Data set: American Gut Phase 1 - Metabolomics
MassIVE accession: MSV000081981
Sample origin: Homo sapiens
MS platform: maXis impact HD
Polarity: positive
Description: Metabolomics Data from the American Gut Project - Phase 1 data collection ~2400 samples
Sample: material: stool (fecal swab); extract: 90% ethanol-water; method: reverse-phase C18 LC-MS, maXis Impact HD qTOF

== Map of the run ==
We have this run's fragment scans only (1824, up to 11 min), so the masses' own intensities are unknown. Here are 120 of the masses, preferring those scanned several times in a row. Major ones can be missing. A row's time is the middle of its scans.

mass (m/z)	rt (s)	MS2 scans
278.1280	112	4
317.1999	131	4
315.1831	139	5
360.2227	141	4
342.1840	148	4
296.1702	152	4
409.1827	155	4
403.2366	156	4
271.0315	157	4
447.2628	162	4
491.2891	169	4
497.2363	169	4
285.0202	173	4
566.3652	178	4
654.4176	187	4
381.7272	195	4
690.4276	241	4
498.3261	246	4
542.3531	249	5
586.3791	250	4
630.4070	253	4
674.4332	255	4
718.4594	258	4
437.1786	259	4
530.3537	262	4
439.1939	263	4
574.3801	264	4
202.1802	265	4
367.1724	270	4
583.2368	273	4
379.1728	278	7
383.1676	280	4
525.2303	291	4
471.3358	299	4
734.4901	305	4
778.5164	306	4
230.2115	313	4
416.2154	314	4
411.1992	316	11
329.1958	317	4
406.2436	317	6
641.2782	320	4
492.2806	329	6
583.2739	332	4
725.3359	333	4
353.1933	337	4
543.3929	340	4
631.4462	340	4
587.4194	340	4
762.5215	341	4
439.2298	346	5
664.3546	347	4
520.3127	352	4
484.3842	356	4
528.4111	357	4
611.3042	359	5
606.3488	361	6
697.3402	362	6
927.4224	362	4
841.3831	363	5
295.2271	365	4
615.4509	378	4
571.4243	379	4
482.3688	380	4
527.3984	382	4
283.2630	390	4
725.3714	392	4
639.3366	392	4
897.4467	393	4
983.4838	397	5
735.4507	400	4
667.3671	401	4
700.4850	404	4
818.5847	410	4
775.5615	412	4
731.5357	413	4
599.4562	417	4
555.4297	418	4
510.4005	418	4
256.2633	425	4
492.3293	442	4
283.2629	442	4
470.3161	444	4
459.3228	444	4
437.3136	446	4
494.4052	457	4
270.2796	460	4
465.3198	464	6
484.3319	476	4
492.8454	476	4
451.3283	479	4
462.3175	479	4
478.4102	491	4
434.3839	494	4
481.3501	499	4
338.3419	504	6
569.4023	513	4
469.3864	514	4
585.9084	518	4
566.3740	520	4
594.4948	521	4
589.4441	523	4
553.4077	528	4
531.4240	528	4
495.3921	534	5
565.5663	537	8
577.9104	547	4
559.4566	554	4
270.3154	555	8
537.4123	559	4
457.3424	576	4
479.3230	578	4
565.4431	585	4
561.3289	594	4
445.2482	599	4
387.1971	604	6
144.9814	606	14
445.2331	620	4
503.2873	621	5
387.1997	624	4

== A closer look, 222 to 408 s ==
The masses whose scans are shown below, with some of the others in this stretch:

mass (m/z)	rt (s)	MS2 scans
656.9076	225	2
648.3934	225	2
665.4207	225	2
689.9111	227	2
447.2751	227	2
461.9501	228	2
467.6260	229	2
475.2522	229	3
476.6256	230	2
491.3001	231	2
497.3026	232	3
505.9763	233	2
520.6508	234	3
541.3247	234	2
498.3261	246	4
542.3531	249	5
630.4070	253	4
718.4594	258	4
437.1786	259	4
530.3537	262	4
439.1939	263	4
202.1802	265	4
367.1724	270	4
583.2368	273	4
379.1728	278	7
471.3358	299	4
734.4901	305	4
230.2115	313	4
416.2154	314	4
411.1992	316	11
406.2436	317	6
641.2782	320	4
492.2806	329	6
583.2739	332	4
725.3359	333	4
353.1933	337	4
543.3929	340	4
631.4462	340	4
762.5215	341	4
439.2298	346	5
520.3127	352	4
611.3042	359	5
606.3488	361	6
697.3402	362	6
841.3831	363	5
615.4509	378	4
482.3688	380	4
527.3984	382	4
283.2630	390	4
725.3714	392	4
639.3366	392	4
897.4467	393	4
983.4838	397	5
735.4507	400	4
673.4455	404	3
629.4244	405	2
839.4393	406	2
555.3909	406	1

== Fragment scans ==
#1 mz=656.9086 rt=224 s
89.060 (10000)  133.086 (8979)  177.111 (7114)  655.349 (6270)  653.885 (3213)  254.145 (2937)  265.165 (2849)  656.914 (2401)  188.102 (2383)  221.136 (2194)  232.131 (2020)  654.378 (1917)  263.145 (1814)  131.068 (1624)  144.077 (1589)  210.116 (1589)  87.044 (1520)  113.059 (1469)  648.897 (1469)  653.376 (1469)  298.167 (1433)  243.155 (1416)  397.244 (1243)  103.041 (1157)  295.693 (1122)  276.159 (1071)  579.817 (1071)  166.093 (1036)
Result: By mass alone: 89.060 C4H9O2+, 87.044 C4H7O2+. Often a marker: 89.060 (polyethylene glycol unit); isomers are possible.

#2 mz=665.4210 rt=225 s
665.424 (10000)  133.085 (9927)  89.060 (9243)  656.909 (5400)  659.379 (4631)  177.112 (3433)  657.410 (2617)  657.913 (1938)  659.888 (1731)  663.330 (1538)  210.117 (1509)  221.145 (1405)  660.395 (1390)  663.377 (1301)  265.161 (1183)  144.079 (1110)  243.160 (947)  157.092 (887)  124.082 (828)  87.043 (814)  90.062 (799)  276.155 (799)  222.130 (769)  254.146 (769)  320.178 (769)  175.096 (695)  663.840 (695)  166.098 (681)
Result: Ion formula probably C32H66KO11+. This scan alone may not settle the call.

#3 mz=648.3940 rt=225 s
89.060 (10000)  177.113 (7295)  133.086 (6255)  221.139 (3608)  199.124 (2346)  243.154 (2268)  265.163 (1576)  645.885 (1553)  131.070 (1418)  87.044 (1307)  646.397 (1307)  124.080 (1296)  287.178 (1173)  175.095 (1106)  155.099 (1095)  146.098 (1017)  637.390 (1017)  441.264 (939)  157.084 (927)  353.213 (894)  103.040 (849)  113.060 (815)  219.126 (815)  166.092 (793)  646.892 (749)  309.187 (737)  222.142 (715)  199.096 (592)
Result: Ion formula probably C32H58NO12+. This scan alone may not settle the call.
Annotated peaks:
m/z 87.044 C4H7O2+
m/z 89.060 C4H9O2+
m/z 103.040 C4H7O3+
m/z 113.060 C6H9O2+
m/z 131.070 C6H11O3+
m/z 199.096 C10H15O4+
m/z 221.139 C10H21O5+
m/z 265.163 C12H25O6+
m/z 287.178 C22H23+

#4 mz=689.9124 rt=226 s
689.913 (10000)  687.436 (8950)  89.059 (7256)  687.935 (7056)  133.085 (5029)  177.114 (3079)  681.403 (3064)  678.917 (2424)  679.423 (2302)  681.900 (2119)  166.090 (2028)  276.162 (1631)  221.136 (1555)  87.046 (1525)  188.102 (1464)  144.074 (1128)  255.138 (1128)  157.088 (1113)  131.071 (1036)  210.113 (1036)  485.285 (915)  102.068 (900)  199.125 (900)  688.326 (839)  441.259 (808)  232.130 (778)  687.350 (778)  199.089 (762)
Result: By mass alone: 131.071 C6H11O3+, 89.059 C4H9O2+. Often a marker: 89.059 (polyethylene glycol unit); isomers are possible.

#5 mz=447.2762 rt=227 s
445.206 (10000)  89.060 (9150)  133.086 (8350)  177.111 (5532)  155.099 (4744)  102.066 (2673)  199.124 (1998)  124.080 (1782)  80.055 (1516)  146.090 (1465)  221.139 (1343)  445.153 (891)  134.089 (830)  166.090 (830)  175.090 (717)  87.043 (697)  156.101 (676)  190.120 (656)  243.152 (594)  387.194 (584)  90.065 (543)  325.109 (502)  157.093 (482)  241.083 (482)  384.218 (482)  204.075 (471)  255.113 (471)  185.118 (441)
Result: By mass alone: 89.060 C4H9O2+, 87.043 C4H7O2+. Often a marker: 89.060 (polyethylene glycol unit); isomers are possible.

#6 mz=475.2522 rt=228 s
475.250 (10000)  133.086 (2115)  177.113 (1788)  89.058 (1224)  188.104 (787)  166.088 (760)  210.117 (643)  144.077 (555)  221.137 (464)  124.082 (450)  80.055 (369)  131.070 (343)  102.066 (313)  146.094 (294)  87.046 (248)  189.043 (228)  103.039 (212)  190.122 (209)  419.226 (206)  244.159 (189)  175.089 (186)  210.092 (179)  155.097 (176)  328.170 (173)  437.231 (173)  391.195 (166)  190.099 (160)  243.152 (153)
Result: C21H40NaO10+; most likely C21H40O10 as [M+Na]+. No structure assigned. Another ion of the same compound would help confirm this.
Annotated peaks:
m/z 103.039 C4H7O3+
m/z 131.070 C6H11O3+
m/z 221.137 C10H21O5+
m/z 475.250 C21H40NaO10+ (precursor)

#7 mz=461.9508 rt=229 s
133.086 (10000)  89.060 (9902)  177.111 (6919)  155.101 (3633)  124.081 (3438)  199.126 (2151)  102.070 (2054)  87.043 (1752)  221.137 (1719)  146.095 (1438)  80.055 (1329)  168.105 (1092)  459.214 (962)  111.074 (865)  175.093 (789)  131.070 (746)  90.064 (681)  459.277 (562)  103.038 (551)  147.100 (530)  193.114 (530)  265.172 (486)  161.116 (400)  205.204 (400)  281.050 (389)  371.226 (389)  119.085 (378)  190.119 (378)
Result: By mass alone: 131.070 C6H11O3+, 103.038 C4H7O3+, 89.060 C4H9O2+, 87.043 C4H7O2+. Often a marker: 89.060 (polyethylene glycol unit); isomers are possible.

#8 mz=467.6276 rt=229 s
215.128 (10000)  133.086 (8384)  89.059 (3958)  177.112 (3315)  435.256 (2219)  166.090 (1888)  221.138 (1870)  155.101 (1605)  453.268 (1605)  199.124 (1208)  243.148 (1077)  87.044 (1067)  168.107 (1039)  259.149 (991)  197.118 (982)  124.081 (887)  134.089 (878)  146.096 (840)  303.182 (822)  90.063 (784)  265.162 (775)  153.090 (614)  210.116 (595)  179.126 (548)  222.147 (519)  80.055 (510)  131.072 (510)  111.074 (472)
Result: By mass alone: 146.096 C10H12N+, 89.059 C4H9O2+, 87.044 C4H7O2+. Often a marker: 89.059 (polyethylene glycol unit); isomers are possible.

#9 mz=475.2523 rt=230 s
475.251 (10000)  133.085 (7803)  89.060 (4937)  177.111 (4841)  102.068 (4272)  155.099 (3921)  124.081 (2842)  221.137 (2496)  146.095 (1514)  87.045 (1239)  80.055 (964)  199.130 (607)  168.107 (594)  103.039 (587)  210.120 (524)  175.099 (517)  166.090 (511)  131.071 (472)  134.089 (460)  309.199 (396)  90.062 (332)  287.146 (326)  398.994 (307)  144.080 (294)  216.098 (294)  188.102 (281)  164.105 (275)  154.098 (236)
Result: Ion formula probably C21H40NaO10+. Another ion of the same compound would help confirm this.
Annotated peaks:
m/z 87.045 C4H7O2+
m/z 89.060 C4H9O2+
m/z 103.039 C4H7O3+
m/z 131.071 C6H11O3+
m/z 199.130 C9H20NaO3+
m/z 221.137 C10H21O5+
m/z 287.146 C12H24NaO6+
m/z 475.251 C21H40NaO10+ (precursor)

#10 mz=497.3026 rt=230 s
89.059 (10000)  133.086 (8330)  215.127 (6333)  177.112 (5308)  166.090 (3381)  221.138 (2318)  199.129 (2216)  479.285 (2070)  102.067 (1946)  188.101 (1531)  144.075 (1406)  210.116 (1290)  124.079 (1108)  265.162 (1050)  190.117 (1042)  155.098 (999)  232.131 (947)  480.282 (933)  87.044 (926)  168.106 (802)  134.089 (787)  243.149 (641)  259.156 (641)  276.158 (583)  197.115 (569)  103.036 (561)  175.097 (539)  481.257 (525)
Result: By mass alone: 89.059 C4H9O2+, 87.044 C4H7O2+. Often a marker: 89.059 (polyethylene glycol unit); isomers are possible.

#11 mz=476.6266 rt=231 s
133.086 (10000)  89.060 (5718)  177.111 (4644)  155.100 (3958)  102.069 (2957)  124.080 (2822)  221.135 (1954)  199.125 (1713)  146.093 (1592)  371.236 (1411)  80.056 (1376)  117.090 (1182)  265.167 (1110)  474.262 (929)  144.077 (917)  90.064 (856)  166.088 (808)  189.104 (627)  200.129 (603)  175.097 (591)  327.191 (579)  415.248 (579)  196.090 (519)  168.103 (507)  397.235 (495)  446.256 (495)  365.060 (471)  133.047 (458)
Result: By mass alone: 89.060 C4H9O2+. Often a marker: 89.060 (polyethylene glycol unit); isomers are possible.

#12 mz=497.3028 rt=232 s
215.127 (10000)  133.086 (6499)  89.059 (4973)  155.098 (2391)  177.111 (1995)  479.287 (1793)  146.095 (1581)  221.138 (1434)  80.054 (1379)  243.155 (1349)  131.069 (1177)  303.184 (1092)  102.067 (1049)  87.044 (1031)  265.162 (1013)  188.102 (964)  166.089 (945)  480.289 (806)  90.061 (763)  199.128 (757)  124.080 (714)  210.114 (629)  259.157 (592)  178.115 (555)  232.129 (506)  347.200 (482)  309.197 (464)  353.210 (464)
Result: By mass alone: 89.059 C4H9O2+, 87.044 C4H7O2+. Often a marker: 89.059 (polyethylene glycol unit); isomers are possible.

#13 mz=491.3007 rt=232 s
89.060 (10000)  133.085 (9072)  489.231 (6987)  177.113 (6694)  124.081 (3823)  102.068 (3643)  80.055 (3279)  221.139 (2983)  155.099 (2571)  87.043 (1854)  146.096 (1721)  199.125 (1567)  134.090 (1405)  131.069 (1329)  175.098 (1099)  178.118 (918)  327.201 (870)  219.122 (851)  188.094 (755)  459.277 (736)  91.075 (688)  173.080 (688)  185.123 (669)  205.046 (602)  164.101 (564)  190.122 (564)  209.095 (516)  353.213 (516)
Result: By mass alone: 146.096 C10H12N+, 91.075 C4H11O2+, 89.060 C4H9O2+, 87.043 C4H7O2+. Often a marker: 89.060 (polyethylene glycol unit); isomers are possible.

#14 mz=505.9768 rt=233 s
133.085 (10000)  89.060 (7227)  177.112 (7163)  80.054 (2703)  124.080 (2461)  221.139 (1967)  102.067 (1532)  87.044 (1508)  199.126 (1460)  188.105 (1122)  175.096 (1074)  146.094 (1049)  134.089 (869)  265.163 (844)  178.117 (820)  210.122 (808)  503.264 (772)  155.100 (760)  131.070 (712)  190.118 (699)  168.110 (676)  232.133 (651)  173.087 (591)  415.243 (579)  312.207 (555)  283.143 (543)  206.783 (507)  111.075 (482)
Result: By mass alone: 131.070 C6H11O3+, 89.060 C4H9O2+, 87.044 C4H7O2+. Often a marker: 89.060 (polyethylene glycol unit); isomers are possible.

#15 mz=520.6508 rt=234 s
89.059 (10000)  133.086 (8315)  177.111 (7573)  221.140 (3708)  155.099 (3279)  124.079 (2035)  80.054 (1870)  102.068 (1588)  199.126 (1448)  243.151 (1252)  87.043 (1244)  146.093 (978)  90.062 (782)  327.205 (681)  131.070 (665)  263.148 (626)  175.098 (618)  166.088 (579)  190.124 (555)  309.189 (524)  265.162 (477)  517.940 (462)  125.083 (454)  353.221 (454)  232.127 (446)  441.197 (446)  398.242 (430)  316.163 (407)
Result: By mass alone: 89.059 C4H9O2+, 87.043 C4H7O2+. Often a marker: 89.059 (polyethylene glycol unit); isomers are possible.

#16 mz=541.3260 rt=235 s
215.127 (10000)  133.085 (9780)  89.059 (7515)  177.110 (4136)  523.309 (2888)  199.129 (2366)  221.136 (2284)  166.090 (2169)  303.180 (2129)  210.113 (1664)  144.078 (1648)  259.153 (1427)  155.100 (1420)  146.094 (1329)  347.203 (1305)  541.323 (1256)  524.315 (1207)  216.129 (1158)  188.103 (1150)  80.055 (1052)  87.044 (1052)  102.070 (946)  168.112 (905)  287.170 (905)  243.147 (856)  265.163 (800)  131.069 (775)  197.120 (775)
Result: By mass alone: 168.112 C8H14N3O+, 89.059 C4H9O2+, 87.044 C4H7O2+. Often a marker: 89.059 (polyethylene glycol unit); isomers are possible.

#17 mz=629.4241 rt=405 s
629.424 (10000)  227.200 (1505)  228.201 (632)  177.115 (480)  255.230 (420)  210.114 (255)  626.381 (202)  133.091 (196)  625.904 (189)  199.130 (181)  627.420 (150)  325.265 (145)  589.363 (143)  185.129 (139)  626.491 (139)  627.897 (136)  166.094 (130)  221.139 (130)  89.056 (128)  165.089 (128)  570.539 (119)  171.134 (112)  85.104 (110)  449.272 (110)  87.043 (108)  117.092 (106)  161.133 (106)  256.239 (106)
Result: Ion formula probably C34H61O10+. This scan alone may not settle the call.

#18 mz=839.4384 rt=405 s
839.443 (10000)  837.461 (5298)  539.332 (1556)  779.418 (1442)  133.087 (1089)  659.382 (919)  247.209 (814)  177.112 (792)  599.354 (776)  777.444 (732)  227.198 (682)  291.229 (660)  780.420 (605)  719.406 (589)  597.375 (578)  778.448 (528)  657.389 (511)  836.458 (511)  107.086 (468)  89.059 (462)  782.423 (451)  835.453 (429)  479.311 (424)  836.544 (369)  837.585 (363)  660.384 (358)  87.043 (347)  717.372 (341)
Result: Ion formula probably C41H68NaO16+. This scan alone may not settle the call.

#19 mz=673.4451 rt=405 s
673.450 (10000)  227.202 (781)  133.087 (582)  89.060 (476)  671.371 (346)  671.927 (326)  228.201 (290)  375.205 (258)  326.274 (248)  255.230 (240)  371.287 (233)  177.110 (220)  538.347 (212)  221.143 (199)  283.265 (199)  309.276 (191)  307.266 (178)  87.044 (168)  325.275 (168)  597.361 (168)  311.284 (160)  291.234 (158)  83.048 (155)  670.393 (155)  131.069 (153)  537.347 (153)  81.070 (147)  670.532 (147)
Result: By mass alone: 89.060 C4H9O2+, 87.044 C4H7O2+, 81.070 C6H9+. Often a marker: 89.060 (polyethylene glycol unit); isomers are possible.

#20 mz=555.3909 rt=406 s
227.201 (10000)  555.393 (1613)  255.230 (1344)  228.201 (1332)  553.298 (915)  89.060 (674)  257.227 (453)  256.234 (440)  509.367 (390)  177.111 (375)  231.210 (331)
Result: Ranked ion formulas (unconfirmed): C31H55O8+ 0.23. By mass alone: 89.060 C4H9O2+.

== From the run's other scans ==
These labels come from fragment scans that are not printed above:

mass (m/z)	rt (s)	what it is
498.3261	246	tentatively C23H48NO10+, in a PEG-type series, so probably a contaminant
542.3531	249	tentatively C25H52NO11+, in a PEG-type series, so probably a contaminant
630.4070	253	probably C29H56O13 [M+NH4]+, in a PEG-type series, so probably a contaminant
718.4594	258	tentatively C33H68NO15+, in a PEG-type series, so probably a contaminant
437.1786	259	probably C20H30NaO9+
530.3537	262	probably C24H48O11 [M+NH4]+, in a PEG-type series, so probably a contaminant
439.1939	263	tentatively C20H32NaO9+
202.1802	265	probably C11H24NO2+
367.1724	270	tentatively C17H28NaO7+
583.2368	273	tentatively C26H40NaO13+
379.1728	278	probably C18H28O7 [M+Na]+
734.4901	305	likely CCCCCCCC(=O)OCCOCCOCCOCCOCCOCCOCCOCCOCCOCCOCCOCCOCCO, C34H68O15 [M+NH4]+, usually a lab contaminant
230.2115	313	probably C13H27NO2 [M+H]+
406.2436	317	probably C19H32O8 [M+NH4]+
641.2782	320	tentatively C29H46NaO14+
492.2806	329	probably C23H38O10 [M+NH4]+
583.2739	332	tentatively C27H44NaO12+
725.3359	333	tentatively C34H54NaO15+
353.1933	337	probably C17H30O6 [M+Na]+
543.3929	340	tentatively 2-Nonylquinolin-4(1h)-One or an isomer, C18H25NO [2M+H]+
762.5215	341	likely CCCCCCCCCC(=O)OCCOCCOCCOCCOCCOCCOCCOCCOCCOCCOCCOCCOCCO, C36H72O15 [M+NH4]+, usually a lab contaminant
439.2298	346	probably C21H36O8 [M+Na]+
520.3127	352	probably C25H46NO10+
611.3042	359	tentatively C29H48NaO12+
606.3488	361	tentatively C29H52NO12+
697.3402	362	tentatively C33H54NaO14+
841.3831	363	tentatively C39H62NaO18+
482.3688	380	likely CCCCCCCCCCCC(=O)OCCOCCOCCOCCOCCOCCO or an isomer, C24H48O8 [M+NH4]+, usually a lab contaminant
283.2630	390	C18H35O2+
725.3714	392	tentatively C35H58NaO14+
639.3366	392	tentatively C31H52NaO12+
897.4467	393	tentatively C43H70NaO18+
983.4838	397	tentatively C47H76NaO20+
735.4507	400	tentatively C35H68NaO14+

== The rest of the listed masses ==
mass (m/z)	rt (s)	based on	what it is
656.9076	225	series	probably an ethoxylated polymer, in a series with steps of C2H4O
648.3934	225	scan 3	tentatively C32H58NO12+, in a PEG-type series, so probably a contaminant
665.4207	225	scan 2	tentatively C32H66KO11+
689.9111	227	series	probably an ethoxylated polymer, in a series with steps of C2H4O
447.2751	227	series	probably an ethoxylated polymer, in a series with steps of C2H4O
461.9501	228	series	probably an ethoxylated polymer, in a series with steps of C2H4O
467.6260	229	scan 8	no label
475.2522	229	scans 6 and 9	probably C21H40O10 [M+Na]+
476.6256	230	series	probably an ethoxylated polymer, in a series with steps of C2H4O
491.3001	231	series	probably an ethoxylated polymer, in a series with steps of C2H4O
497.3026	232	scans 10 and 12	no label
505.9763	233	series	probably an ethoxylated polymer, in a series with steps of C2H4O
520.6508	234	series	probably an ethoxylated polymer, in a series with steps of C2H4O
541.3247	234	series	probably an ethoxylated polymer, in a series with steps of C2H4O
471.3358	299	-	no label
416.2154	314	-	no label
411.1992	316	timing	probably [M+Na]+ of the molecule that gives 406.2436 (C19H32O8)
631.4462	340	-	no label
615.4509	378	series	probably an ethoxylated polymer, in a series with steps of C2H4O
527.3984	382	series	probably an ethoxylated polymer, in a series with steps of C2H4O
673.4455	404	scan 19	no label
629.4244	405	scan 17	tentatively C34H61O10+
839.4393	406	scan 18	tentatively C41H68NaO16+
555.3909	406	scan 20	no label

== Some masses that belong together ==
- At 317 s, 2 masses probably come from one molecule, C19H32O8: 406.2436 [M+NH4]+ and 411.1992 [M+Na]+.